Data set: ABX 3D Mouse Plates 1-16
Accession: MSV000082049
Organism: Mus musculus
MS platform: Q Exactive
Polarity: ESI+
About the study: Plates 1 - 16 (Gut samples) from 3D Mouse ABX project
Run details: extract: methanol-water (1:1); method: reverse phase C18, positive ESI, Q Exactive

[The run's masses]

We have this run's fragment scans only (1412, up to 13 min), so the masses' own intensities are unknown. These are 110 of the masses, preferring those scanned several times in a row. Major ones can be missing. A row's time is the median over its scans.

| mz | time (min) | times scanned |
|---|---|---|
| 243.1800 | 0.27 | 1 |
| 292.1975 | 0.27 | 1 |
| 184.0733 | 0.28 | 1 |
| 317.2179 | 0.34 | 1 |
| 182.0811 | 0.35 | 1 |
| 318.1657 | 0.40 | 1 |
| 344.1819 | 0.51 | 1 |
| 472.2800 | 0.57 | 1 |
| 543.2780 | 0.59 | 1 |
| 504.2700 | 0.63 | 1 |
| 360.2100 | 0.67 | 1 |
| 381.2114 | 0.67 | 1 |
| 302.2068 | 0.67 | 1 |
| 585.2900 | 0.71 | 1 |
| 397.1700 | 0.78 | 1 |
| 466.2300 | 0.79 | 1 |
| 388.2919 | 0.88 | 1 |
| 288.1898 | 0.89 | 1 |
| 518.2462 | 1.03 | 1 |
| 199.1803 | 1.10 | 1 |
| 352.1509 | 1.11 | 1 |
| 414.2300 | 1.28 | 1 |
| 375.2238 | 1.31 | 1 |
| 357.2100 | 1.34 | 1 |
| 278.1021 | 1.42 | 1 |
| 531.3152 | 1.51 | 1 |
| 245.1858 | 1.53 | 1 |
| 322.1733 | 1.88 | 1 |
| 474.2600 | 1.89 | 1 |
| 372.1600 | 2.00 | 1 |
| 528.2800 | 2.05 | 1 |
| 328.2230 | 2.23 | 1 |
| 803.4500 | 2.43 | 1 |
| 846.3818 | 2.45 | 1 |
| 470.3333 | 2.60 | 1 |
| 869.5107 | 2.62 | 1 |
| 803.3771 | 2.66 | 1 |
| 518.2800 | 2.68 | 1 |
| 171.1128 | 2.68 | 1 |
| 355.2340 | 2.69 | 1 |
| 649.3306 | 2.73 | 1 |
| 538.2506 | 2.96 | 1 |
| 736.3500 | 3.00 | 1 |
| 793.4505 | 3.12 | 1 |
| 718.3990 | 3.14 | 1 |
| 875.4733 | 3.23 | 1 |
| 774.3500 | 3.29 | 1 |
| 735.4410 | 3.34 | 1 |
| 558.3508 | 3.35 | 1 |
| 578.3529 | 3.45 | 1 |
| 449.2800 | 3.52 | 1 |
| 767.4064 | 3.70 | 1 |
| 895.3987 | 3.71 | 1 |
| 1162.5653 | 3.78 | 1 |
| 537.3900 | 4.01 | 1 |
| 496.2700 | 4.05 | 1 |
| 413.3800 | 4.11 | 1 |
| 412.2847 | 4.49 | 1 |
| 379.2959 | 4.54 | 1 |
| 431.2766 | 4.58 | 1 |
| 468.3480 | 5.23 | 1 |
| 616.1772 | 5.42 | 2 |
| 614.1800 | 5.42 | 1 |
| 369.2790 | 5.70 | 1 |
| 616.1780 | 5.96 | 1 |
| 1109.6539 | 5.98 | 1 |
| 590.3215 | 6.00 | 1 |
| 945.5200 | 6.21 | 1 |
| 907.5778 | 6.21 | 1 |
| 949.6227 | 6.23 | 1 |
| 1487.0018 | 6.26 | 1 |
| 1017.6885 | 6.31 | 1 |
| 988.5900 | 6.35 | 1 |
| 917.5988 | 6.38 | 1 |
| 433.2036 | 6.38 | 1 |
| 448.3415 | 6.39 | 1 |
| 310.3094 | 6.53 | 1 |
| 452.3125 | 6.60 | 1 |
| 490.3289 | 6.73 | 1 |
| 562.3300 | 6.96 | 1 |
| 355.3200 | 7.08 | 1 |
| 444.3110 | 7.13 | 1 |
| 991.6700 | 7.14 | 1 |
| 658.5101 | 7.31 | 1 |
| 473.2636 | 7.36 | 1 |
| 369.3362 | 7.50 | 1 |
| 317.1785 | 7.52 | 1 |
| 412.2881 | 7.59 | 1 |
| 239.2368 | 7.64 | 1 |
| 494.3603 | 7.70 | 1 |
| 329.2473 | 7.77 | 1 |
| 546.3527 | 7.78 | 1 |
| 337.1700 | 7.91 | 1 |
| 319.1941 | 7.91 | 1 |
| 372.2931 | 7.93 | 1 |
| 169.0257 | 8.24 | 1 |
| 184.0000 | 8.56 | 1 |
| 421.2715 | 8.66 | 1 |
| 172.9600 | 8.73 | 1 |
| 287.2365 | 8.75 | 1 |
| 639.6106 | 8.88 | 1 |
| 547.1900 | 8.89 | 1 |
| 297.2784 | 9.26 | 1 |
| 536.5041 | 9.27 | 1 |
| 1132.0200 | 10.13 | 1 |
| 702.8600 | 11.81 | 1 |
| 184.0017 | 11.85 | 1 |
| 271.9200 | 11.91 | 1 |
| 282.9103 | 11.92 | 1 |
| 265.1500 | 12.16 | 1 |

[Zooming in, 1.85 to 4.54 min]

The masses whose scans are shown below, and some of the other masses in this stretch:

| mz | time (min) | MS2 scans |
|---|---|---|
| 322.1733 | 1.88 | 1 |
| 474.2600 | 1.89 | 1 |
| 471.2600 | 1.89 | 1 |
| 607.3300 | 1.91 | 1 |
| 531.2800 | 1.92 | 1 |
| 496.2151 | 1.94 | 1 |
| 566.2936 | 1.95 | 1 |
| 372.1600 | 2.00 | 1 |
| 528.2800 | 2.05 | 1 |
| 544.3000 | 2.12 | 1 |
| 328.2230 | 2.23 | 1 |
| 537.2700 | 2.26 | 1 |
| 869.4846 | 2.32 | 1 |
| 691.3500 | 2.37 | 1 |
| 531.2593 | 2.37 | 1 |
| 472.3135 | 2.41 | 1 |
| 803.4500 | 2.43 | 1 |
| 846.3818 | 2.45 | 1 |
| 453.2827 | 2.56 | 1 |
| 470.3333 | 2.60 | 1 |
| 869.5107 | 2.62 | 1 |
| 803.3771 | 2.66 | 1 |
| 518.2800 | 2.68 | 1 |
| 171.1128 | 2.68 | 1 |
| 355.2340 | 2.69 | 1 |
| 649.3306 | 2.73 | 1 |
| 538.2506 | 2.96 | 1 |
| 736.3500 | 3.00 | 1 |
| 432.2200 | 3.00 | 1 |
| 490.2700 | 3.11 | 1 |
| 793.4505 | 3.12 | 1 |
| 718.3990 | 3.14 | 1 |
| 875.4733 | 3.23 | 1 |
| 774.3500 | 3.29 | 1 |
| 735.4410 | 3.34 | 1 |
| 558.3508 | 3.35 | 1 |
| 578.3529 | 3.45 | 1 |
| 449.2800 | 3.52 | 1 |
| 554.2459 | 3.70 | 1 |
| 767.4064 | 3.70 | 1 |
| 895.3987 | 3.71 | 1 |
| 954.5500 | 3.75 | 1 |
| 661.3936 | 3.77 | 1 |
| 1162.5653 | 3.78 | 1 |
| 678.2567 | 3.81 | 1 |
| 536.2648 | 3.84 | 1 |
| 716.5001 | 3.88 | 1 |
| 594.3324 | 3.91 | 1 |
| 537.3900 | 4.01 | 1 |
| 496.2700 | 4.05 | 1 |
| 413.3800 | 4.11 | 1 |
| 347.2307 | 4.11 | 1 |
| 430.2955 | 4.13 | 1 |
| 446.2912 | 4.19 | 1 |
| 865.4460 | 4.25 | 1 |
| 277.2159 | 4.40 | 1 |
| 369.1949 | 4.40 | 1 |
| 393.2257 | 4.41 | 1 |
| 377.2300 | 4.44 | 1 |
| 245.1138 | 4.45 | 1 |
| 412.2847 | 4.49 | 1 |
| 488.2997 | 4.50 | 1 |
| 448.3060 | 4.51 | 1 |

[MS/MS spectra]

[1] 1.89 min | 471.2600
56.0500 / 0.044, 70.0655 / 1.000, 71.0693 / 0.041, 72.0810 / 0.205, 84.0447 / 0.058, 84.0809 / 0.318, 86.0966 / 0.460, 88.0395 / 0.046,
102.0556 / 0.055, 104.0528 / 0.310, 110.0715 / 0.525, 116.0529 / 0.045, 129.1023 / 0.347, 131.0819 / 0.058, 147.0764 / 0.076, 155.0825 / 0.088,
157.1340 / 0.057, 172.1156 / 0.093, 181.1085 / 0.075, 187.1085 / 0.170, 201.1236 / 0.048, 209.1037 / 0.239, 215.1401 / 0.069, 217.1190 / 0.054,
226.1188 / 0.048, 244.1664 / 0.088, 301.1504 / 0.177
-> Small ions: 157.1340 C8H17N2O+, 147.0764 C5H11N2O3+, 131.0819 C5H11N2O2+, 110.0715 C5H8N3+, 102.0556 C4H8NO2+, 86.0966 C5H12N+, 84.0809 C5H10N+, 84.0447 C4H6NO+, 72.0810 C4H10N+, 70.0655 C4H8N+. Commonly read as 110.0715 (histidine immonium), 86.0966 (leucine or isoleucine immonium), 84.0809 (lysine or pipecolate immonium), though other structures fit. Ranked ion formulas (unconfirmed): C25H35N4O5+, score 0.15. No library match.

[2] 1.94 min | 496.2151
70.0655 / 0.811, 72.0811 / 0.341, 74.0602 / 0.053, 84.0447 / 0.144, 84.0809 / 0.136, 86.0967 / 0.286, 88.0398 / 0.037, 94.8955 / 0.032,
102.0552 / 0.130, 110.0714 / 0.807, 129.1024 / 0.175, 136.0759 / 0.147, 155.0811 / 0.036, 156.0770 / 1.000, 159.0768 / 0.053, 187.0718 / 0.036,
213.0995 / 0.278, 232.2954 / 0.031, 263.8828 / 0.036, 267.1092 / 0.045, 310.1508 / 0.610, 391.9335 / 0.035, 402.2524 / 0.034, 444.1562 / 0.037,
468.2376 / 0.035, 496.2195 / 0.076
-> Best ion formula, uncertain: C20H30N7O8+. Another ion of the same compound would help confirm this. Estimated probability 0.69.
Assigned peaks: 70.0655 C4H8N+; 72.0811 C4H10N+; 74.0602 C3H8NO+; 84.0447 C4H6NO+; 84.0809 C5H10N+; 86.0967 C5H12N+; 102.0552 C4H8NO2+; 110.0714 C5H8N3+; 136.0759 C8H10NO+; 156.0770 C6H10N3O2+; 159.0768 C6H11N2O3+; 213.0995 C10H15NO4+•; 267.1092 C11H15N4O4+; 496.2195 precursor

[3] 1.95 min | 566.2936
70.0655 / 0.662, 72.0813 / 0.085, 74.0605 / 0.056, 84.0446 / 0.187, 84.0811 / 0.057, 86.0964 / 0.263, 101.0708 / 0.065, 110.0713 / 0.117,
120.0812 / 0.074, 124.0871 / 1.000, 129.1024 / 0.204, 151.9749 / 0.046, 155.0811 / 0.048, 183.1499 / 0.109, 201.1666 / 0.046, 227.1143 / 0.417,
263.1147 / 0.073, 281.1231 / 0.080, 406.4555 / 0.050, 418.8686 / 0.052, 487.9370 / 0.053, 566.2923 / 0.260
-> Ion C25H40N7O8+, likely [M+H]+ of C25H39N7O8; structure open. Estimated probability 0.97. Class: Polypeptides.
Assigned peaks: 70.0655 C4H8N+; 72.0813 C4H10N+; 74.0605 C3H8NO+; 84.0446 C4H6NO+; 84.0811 C5H10N+; 86.0964 C5H12N+; 101.0708 C4H9N2O+; 110.0713 C5H8N3+; 120.0812 C8H10N+; 124.0871 C6H10N3+; 155.0811 C7H11N2O2+; 183.1499 C10H19N2O+; 227.1143 C9H15N4O3+; 263.1147 C12H15N4O3+; 281.1231 C11H21O8+; 566.2923 precursor

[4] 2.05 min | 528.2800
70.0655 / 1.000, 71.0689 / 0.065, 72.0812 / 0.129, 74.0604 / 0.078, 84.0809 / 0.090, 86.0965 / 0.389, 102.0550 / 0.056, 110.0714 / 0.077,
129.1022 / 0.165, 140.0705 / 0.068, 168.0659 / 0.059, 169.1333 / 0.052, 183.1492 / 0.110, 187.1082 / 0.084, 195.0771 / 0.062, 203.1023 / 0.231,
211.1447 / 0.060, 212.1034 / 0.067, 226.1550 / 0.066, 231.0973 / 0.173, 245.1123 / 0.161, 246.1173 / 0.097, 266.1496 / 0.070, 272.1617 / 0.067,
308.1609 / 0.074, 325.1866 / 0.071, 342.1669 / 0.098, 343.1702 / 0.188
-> Small ions: 168.0659 C8H10NO3+, 140.0705 C7H10NO2+, 110.0714 C5H8N3+, 102.0550 C4H8NO2+, 86.0965 C5H12N+, 84.0809 C5H10N+, 74.0604 C3H8NO+, 72.0812 C4H10N+, 70.0655 C4H8N+. Commonly read as 86.0965 (leucine or isoleucine immonium), 70.0655 (proline immonium), though other structures fit. Formula: undetermined. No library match.

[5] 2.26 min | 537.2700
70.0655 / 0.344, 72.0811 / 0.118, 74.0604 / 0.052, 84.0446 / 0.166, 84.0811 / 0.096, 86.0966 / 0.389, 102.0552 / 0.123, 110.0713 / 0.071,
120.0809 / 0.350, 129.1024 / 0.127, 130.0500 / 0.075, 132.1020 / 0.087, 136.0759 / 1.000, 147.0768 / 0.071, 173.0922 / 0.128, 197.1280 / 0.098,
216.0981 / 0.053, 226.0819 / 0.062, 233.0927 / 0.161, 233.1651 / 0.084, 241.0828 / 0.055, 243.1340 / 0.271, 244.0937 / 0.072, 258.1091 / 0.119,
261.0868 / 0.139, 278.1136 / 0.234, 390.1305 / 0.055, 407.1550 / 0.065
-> Best ion formula, uncertain: C29H37N4O6+. Estimated probability 0.54.
Assigned peaks: 70.0655 C4H8N+; 72.0811 C4H10N+; 74.0604 C3H8NO+; 84.0446 C4H6NO+; 84.0811 C5H10N+; 86.0966 C5H12N+; 102.0552 C4H8NO2+; 110.0713 C5H8N3+; 120.0809 C8H10N+; 130.0500 C5H8NO3+; 132.1020 C6H14NO2+; 136.0759 C8H10NO+; 147.0768 C5H11N2O3+; 173.0922 C7H13N2O3+; 197.1280 C10H17N2O2+; 216.0981 C8H14N3O4+; 226.0819 C9H12N3O4+; 233.0927 C12H13N2O3+; 233.1651 C14H21N2O+; 241.0828 C10H13N2O5+; 243.1340 C11H19N2O4+; 244.0937 C9H14N3O5+; 258.1091 C10H16N3O5+; 261.0868 C13H13N2O4+; 278.1136 C13H16N3O4+

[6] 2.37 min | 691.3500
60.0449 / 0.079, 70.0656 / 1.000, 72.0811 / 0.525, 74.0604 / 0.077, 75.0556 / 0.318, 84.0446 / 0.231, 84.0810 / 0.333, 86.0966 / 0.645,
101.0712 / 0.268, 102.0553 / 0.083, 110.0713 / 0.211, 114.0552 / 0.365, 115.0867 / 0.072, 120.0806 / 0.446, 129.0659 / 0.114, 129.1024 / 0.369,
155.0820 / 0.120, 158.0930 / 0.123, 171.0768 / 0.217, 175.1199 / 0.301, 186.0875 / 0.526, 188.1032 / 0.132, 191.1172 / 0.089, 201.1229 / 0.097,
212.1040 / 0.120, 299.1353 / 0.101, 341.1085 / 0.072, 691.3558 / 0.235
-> Ion C30H47N10O9+, likely [M+H]+ of C30H46N10O9; structure open. Estimated probability 0.92. Class: Polypeptides.
Structure candidates for C30H46N10O9 [M+H]+, most likely first: 0.22 CC(=O)NC(C)C(=O)NCC(=O)NC(CCC(N)=O)C(=O)NC(C)C(=O)NC(Cc1ccccc1)C(=O)NC(CCCNC(=N)N)C(=O)O (in silico); 0.78 none of these
Assigned peaks: 60.0449 C2H6NO+; 70.0656 C4H8N+; 72.0811 C4H10N+; 74.0604 C3H8NO+; 75.0556 C2H7N2O+; 84.0446 C4H6NO+; 84.0810 C5H10N+; 86.0966 C5H12N+; 101.0712 C4H9N2O+; 102.0553 C4H8NO2+; 110.0713 C5H8N3+; 114.0552 C5H8NO2+; 115.0867 C5H11N2O+; 120.0806 C8H10N+; 129.0659 C5H9N2O2+; 155.0820 C7H11N2O2+; 158.0930 C6H12N3O2+; 171.0768 C7H11N2O3+; 175.1199 C6H15N4O2+; 186.0875 C7H12N3O3+; 188.1032 C7H14N3O3+; 191.1172 C11H15N2O+; 201.1229 C9H17N2O3+; 212.1040 C9H14N3O3+; 299.1353 C12H19N4O5+; 691.3558 precursor

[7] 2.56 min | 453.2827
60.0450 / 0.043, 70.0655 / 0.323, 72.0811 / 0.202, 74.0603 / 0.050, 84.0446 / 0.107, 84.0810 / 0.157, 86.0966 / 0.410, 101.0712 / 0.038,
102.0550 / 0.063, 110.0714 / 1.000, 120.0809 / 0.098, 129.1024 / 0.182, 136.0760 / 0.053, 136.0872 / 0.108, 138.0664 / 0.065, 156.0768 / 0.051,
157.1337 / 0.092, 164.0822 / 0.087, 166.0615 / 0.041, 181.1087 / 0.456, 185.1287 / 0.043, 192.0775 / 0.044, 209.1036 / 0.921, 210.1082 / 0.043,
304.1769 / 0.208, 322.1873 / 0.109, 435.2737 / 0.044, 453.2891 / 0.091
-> Ion C21H37N6O5+, likely [M+H]+ of C21H36N6O5; structure open. Estimated probability 0.90. Class: Polypeptides.
Assigned peaks: 60.0450 C2H6NO+; 70.0655 C4H8N+; 72.0811 C4H10N+; 74.0603 C3H8NO+; 84.0446 C4H6NO+; 84.0810 C5H10N+; 86.0966 C5H12N+; 102.0550 C4H8NO2+; 110.0714 C5H8N3+; 120.0809 C8H10N+; 136.0760 C8H10NO+; 136.0872 C7H10N3+; 138.0664 C6H8N3O+; 156.0768 C6H10N3O2+; 157.1337 C8H17N2O+; 164.0822 C8H10N3O+; 166.0615 C7H8N3O2+; 181.1087 C8H13N4O+; 185.1287 C9H17N2O2+; 192.0775 C9H10N3O2+; 209.1036 C9H13N4O2+; 304.1769 C15H22N5O2+ (loss of C6H15NO3); 322.1873 C15H24N5O3+ (loss of C6H13NO2)

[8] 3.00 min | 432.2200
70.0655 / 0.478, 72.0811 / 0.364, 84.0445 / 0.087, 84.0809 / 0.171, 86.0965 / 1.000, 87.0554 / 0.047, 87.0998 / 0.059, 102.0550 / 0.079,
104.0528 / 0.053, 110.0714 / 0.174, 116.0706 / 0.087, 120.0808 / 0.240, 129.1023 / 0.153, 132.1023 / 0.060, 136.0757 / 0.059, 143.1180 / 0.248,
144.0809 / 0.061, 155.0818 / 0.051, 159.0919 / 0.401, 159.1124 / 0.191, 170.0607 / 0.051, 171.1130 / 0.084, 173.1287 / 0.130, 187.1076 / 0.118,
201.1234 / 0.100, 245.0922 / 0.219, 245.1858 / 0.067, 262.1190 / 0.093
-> Ion C23H31N2O6+, likely [M+H]+ of C23H30N2O6; structure open. Estimated probability 0.83. Class: Phenols. The selected precursor is its M+1 isotope peak.

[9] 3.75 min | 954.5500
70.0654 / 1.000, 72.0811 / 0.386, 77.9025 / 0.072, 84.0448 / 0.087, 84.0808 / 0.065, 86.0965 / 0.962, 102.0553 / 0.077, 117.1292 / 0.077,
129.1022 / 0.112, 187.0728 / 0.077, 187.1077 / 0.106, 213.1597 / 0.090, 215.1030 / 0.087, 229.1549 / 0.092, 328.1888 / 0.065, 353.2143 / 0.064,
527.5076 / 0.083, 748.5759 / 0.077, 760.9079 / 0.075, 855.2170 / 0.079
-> Ion C44H76N9O14+, likely [M+H]+ of C44H75N9O14; structure open. Estimated probability 0.71.
Assigned peaks: 70.0654 C4H8N+; 72.0811 C4H10N+; 84.0448 C4H6NO+; 84.0808 C5H10N+; 86.0965 C5H12N+; 102.0553 C4H8NO2+; 187.0728 C8H7N6+; 187.1077 C8H15N2O3+; 213.1597 C11H21N2O2+; 215.1030 C9H15N2O4+; 229.1549 C11H21N2O3+; 328.1888 C16H22N7O+; 353.2143 C12H29N6O6+

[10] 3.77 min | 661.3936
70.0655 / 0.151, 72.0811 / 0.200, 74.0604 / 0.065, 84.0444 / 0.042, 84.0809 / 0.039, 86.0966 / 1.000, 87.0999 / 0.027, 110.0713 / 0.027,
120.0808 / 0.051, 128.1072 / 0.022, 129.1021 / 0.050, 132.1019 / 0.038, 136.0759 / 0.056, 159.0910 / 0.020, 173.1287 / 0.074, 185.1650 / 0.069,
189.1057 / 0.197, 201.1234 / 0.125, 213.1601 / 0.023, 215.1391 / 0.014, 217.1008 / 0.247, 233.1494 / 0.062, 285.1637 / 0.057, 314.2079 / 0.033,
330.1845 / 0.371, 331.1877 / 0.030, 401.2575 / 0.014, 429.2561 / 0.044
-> Small ions: 173.1287 C8H17N2O2+, 136.0759 C8H10NO+, 120.0808 C8H10N+, 86.0966 C5H12N+, 74.0604 C3H8NO+, 72.0811 C4H10N+, 70.0655 C4H8N+. Commonly read as 86.0966 (leucine or isoleucine immonium), 70.0655 (proline immonium), though other structures fit. Formula: undetermined. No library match.

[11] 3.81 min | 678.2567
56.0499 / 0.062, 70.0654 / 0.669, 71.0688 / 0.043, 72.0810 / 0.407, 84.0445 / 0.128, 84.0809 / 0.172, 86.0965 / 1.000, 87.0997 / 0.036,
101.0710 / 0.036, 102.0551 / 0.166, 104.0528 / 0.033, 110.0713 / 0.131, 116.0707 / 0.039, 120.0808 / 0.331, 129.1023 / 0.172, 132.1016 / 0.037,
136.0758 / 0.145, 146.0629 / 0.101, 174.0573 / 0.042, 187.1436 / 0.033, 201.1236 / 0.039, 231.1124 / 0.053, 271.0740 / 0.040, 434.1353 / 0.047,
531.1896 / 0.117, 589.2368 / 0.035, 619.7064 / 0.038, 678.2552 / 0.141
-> Ion C32H41N5NaO8S+, likely [M+Na]+ of C32H41N5O8S; structure open. Estimated probability 0.90. Class: Carboxylic acids and derivatives. Another ion of the same compound would help confirm this.
Assigned peaks: 56.0499 C3H6N+; 70.0654 C4H8N+; 72.0810 C4H10N+; 84.0445 C4H6NO+; 84.0809 C5H10N+; 86.0965 C5H12N+; 102.0551 C4H8NO2+; 110.0713 C5H8N3+; 120.0808 C8H10N+; 136.0758 C8H10NO+; 146.0629 C6H12NOS+; 231.1124 C13H15N2O2+; 678.2552 precursor

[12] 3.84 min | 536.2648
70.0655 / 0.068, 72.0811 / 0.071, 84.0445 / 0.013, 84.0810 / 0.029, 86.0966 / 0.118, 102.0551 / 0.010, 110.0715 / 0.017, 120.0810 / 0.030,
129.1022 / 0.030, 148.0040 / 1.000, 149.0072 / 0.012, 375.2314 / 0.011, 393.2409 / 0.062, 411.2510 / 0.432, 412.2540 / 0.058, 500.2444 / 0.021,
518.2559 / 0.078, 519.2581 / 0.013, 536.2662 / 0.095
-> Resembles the [M+Na]+ spectrum of Taurodeoxycholic acid (CC(CCC(=O)NCCS(=O)(=O)O)C1CCC2C3CCC4CC(O)CCC4(C)C3CC(O)C12C, m/z 522.2860); the precursor differs by +O -H2. (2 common, 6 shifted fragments) Ion C26H43NNaO7S+, neutral C26H43NO7S. Treat the relationship as a lead only.
Assigned peaks: 411.2510 C24H36NaO4+ (loss of C2H7NO3S); 518.2559 C26H41NNaO6S+ (loss of H2O); 536.2662 precursor

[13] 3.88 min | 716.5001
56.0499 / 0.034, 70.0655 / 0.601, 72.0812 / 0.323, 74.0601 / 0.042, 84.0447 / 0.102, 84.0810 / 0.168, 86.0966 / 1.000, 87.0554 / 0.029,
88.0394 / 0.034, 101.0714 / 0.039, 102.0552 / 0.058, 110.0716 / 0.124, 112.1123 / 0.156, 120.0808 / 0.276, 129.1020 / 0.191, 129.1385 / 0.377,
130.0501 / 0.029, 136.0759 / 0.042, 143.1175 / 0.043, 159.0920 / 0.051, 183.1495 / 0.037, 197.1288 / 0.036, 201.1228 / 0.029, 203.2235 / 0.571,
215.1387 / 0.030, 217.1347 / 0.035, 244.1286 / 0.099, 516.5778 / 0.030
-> Small ions: 159.0920 C10H11N2+, 129.1385 C7H17N2+, 120.0808 C8H10N+, 112.1123 C7H14N+, 110.0716 C5H8N3+, 102.0552 C4H8NO2+, 86.0966 C5H12N+, 84.0810 C5H10N+, 84.0447 C4H6NO+, 72.0812 C4H10N+, 70.0655 C4H8N+. Commonly read as 120.0808 (phenylalanine immonium), 86.0966 (leucine or isoleucine immonium), 84.0810 (lysine or pipecolate immonium), though other structures fit. Formula: undetermined. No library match.

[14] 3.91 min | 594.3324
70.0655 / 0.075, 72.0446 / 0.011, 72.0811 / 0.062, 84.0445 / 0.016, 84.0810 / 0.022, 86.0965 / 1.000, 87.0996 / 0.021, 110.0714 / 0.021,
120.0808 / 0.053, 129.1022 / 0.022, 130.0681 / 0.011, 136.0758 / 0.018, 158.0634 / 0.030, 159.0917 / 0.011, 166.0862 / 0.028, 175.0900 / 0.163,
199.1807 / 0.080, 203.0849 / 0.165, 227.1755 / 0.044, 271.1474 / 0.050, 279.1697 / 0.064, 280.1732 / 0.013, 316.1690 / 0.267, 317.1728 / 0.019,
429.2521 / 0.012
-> The ion is C29H48N5O6S+. Estimated probability 0.99.
Assigned peaks: 70.0655 C4H8N+; 72.0811 C4H10N+; 86.0965 C5H12N+; 120.0808 C8H10N+; 175.0900 C7H15N2OS+; 199.1807 C11H23N2O+; 227.1755 C12H23N2O2+; 279.1697 C15H23N2O3+

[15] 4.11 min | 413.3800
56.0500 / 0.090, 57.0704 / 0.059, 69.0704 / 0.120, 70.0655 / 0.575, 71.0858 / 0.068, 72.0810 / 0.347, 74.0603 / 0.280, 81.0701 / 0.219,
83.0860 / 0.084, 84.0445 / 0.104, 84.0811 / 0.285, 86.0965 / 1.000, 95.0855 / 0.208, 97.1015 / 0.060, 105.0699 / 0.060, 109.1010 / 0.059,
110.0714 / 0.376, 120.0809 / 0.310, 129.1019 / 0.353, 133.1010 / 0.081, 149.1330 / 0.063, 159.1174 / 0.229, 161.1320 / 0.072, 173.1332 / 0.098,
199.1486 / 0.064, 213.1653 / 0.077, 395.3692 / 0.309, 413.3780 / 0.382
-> Neutral losses: H2O to 395.3692. Small ions: 173.1332 C13H17+, 161.1320 C12H17+, 159.1174 C12H15+, 149.1330 C11H17+, 133.1010 C10H13+, 120.0809 C8H10N+, 110.0714 C5H8N3+, 109.1010 C8H13+, 105.0699 C8H9+, 97.1015 C7H13+, 95.0855 C7H11+, 86.0965 C5H12N+, 84.0811 C5H10N+, 84.0445 C4H6NO+, 83.0860 C6H11+, 81.0701 C6H9+, 74.0603 C3H8NO+, 72.0810 C4H10N+, 71.0858 C5H11+, 70.0655 C4H8N+, 69.0704 C5H9+, 57.0704 C4H9+, 56.0500 C3H6N+. Commonly read as 120.0809 (phenylalanine immonium), 110.0714 (histidine immonium), 86.0965 (leucine or isoleucine immonium), though other structures fit. Formula: undetermined. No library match.

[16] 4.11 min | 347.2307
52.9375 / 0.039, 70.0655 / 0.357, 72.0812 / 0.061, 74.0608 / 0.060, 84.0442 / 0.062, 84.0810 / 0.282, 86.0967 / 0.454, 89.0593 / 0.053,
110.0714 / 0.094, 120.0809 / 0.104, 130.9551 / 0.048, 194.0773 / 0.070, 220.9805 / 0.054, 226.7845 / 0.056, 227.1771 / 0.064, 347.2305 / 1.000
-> Small ions: 120.0809 C8H10N+, 110.0714 C5H8N3+, 89.0593 C4H9O2+, 86.0967 C5H12N+, 84.0810 C5H10N+, 84.0442 C4H6NO+, 72.0812 C4H10N+, 70.0655 C4H8N+. Commonly read as 120.0809 (phenylalanine immonium), 110.0714 (histidine immonium), 86.0967 (leucine or isoleucine immonium), though other structures fit. Formula: undetermined. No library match.

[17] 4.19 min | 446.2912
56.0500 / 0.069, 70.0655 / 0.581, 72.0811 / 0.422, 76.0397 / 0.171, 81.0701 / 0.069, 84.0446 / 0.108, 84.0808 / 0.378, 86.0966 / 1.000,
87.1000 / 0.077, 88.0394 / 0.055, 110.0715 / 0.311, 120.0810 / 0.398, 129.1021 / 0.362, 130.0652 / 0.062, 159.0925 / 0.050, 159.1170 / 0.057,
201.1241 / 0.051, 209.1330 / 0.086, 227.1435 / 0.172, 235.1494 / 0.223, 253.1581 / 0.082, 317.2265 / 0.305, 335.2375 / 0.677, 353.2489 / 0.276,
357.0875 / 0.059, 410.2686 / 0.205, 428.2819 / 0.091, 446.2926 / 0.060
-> Best ion formula, uncertain: C26H40NO5+. Another ion of the same compound would help confirm this. Estimated probability 0.50.
Assigned peaks: 56.0500 C3H6N+; 70.0655 C4H8N+; 72.0811 C4H10N+; 76.0397 C2H6NO2+; 81.0701 C6H9+; 84.0446 C4H6NO+; 84.0808 C5H10N+; 86.0966 C5H12N+; 88.0394 C3H6NO2+; 120.0810 C8H10N+; 130.0652 C9H8N+; 159.1170 C12H15+; 209.1330 C16H17+; 227.1435 C16H19O+; 253.1581 C18H21O+ (loss of C8H19NO4); 317.2265 C24H29+; 335.2375 C24H31O+; 353.2489 C24H33O2+ (loss of C2H7NO3); 410.2686 C26H36NO3+ (loss of 2 H2O); 446.2926 precursor

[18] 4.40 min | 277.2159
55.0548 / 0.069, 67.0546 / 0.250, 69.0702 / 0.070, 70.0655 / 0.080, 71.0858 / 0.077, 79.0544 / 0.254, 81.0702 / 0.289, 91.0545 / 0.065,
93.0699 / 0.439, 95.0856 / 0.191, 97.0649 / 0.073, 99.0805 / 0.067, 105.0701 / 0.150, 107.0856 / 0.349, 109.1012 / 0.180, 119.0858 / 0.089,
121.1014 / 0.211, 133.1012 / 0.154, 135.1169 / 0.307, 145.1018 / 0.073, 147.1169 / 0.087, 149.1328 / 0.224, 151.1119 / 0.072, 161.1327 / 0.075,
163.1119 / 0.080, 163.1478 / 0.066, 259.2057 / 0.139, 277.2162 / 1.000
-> FA 18:4, C18H28O2, [M+H]+ (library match). Belongs to fatty acid.
Assigned peaks: 55.0548 C4H7+; 67.0546 C5H7+; 69.0702 C5H9+; 71.0858 C5H11+; 79.0544 C6H7+ (loss of C12H22O2); 81.0702 C6H9+ (loss of C12H20O2); 91.0545 C7H7+ (loss of C11H22O2); 93.0699 C7H9+ (loss of C11H20O2); 95.0856 C7H11+ (loss of C11H18O2); 97.0649 C6H9O+ (loss of C12H20O); 99.0805 C6H11O+ (loss of C12H18O); 105.0701 C8H9+ (loss of C10H20O2); 107.0856 C8H11+ (loss of C10H18O2); 109.1012 C8H13+ (loss of C10H16O2); 119.0858 C9H11+ (loss of C9H18O2); 121.1014 C9H13+ (loss of C9H16O2); 133.1012 C10H13+ (loss of C8H16O2); 135.1169 C10H15+ (loss of C8H14O2); 145.1018 C11H13+ (loss of C7H16O2); 147.1169 C11H15+ (loss of C7H14O2); 149.1328 C11H17+ (loss of C7H12O2); 151.1119 C10H15O+ (loss of C8H14O); 161.1327 C12H17+ (loss of C6H12O2); 163.1478 C12H19+ (loss of C6H10O2); 259.2057 C18H27O+ (loss of H2O); 277.2162 precursor

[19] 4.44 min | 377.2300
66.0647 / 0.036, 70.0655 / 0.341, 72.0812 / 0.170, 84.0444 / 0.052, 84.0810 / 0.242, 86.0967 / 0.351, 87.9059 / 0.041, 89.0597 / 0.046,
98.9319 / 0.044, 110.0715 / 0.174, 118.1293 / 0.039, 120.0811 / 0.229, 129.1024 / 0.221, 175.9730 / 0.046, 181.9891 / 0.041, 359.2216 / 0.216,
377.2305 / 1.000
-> Small ions: 120.0811 C8H10N+, 110.0715 C5H8N3+, 89.0597 C4H9O2+, 86.0967 C5H12N+, 84.0810 C5H10N+, 84.0444 C4H6NO+, 72.0812 C4H10N+, 70.0655 C4H8N+. Commonly read as 120.0811 (phenylalanine immonium), 110.0715 (histidine immonium), 86.0967 (leucine or isoleucine immonium), though other structures fit. Formula: undetermined. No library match.

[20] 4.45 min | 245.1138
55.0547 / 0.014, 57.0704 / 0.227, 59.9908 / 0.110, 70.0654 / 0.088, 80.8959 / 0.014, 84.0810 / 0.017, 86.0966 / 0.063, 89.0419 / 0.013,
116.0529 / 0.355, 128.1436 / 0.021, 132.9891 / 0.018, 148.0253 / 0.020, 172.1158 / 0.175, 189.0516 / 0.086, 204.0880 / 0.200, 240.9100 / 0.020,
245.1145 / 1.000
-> Best ion formula, uncertain: C11H21N2S2+. Estimated probability 0.84.
Assigned peaks: 57.0704 C4H9+ (loss of C7H12N2S2); 59.9908 CH2NS+ (loss of C10H19NS); 70.0654 C4H8N+ (loss of C7H13NS2); 84.0810 C5H10N+ (loss of C6H11NS2); 86.0966 C5H12N+ (loss of C6H9NS2); 116.0529 C5H10NS+ (loss of C6H11NS); 128.1436 C8H18N+ (loss of C3H3NS2); 132.9891 C3H5N2S2+ (loss of C8H16); 148.0253 C5H10NS2+ (loss of C6H11N); 172.1158 C9H18NS+ (loss of C2H3NS); 189.0516 C7H13N2S2+ (loss of C4H8); 204.0880 C9H18NS2+ (loss of C2H3N); 245.1145 precursor

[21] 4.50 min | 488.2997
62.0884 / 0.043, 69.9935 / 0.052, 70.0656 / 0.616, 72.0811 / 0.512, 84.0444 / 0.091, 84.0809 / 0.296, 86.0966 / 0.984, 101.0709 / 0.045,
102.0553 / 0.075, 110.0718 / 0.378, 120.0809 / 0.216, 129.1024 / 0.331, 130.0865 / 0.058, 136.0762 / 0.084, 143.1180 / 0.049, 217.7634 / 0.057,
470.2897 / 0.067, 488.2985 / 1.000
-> The ion is C26H43NNaO6+. Estimated probability 0.92. Class: Steroids and steroid derivatives. This scan alone may not settle the call.
Structure candidates for C26H43NO6 [M+Na]+, most likely first: 0.10 CC(CCC(=O)NCC(=O)O)C1CCC2C3CC(O)C4CC(O)CCC4(C)C3CC(O)C12C; 0.07 glycocholic acid, CC(CCC(=O)NCC(=O)O)C1CCC2C3C(O)CC4CC(O)CCC4(C)C3CC(O)C12C; 0.06 glycohyocholic acid, CC(CCC(=O)NCC(=O)O)C1CCC2C3C(O)C(O)C4CC(O)CCC4(C)C3CCC12C; 0.05 CC(CCC(=O)NCC(=O)O)C1CCC2C3(O)CCC4CC(O)CCC4(C)C3CC(O)C12C; 0.72 none of these
Assigned peaks: 70.0656 C4H8N+; 72.0811 C4H10N+; 84.0444 C4H6NO+; 84.0809 C5H10N+; 86.0966 C5H12N+; 102.0553 C4H8NO2+; 120.0809 C8H10N+; 130.0865 C6H12NO2+; 136.0762 C8H10NO+; 470.2897 C26H41NNaO5+ (loss of H2O); 488.2985 precursor

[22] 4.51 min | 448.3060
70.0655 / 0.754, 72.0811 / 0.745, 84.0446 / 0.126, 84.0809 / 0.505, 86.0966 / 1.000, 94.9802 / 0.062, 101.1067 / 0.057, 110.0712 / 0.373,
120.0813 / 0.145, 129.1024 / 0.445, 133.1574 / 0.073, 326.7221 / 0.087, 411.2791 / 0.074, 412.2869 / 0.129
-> Tentatively glycocholic acid, CC(CCC(=O)NCC(=O)O)C1CCC2C3C(O)CC4CC(O)CCC4(C)C3CC(O)C12C or a related isomer (C26H43NO6, [M+H-H2O]+). Another ion of the same compound would help confirm this. Estimated probability 0.53.
Assigned peaks: 70.0655 C4H8N+; 72.0811 C4H10N+; 84.0446 C4H6NO+; 84.0809 C5H10N+; 86.0966 C5H12N+; 120.0813 C8H10N+

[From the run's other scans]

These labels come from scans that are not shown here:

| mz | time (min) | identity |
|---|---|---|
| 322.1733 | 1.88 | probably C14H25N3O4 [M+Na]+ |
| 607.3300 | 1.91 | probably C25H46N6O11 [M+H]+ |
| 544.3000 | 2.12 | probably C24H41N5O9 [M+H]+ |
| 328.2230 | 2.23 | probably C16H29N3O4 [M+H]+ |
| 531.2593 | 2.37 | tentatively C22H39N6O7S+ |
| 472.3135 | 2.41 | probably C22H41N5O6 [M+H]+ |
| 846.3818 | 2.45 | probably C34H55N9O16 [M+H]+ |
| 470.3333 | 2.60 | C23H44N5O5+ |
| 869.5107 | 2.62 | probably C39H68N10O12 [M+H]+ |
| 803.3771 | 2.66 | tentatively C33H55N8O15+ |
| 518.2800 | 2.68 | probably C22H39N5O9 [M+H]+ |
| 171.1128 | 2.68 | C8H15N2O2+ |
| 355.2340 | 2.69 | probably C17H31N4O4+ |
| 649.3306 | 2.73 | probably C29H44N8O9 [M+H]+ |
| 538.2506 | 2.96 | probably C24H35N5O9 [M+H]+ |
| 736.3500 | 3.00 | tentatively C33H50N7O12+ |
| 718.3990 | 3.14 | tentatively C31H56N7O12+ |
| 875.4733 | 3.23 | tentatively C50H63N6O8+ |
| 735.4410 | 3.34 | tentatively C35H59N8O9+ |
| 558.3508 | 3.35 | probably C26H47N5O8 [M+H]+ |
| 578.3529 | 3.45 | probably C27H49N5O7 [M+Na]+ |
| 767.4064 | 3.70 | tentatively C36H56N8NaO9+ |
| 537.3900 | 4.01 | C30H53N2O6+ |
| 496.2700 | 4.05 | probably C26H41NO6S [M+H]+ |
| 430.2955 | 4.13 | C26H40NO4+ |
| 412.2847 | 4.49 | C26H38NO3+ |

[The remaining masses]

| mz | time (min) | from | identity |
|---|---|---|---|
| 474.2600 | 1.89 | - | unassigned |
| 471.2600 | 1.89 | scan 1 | unassigned |
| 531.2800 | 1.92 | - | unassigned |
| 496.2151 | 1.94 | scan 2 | tentatively C20H30N7O8+ |
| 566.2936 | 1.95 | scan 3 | probably C25H39N7O8 [M+H]+ |
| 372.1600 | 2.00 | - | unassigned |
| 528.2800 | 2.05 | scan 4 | unassigned |
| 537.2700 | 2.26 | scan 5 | tentatively C29H37N4O6+ |
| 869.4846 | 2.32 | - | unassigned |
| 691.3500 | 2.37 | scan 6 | probably C30H46N10O9 [M+H]+ |
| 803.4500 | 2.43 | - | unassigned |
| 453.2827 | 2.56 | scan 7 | probably C21H36N6O5 [M+H]+ |
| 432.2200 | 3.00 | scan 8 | perhaps an isotope peak of C23H31N2O6+ |
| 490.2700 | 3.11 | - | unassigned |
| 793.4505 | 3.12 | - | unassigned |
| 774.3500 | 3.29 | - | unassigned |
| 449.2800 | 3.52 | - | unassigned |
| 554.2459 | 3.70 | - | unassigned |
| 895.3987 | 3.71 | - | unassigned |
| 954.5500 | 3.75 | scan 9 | probably C44H75N9O14 [M+H]+ |
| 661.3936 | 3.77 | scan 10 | unassigned |
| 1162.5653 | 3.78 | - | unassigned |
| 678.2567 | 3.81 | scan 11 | probably C32H41N5O8S [M+Na]+ |
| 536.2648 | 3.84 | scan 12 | probably C26H43NO7S [M+Na]+ |
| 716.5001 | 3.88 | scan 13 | unassigned |
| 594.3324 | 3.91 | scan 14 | C29H48N5O6S+ |
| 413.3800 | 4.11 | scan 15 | unassigned |
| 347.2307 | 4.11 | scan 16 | unassigned |
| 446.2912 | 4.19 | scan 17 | tentatively C26H40NO5+ |
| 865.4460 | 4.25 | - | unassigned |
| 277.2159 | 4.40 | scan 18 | putatively FA 18:4, C18H28O2 [M+H]+ |
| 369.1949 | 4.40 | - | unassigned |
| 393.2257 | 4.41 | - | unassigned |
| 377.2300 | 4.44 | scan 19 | unassigned |
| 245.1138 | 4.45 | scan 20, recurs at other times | tentatively C11H21N2S2+ (perhaps background, or a peak's tail) |
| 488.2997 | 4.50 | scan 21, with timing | probably [M+Na]+ of the molecule that gives 448.3060 (tentatively glycocholic acid or an isomer) |
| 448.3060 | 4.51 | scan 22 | tentatively glycocholic acid or an isomer, C26H43NO6 [M+H-H2O]+ |

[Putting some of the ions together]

- At 4.51 min, 2 masses probably come from one molecule, tentatively glycocholic acid or an isomer (C26H43NO6): 448.3060 [M+H-H2O]+ and 488.2997 [M+Na]+.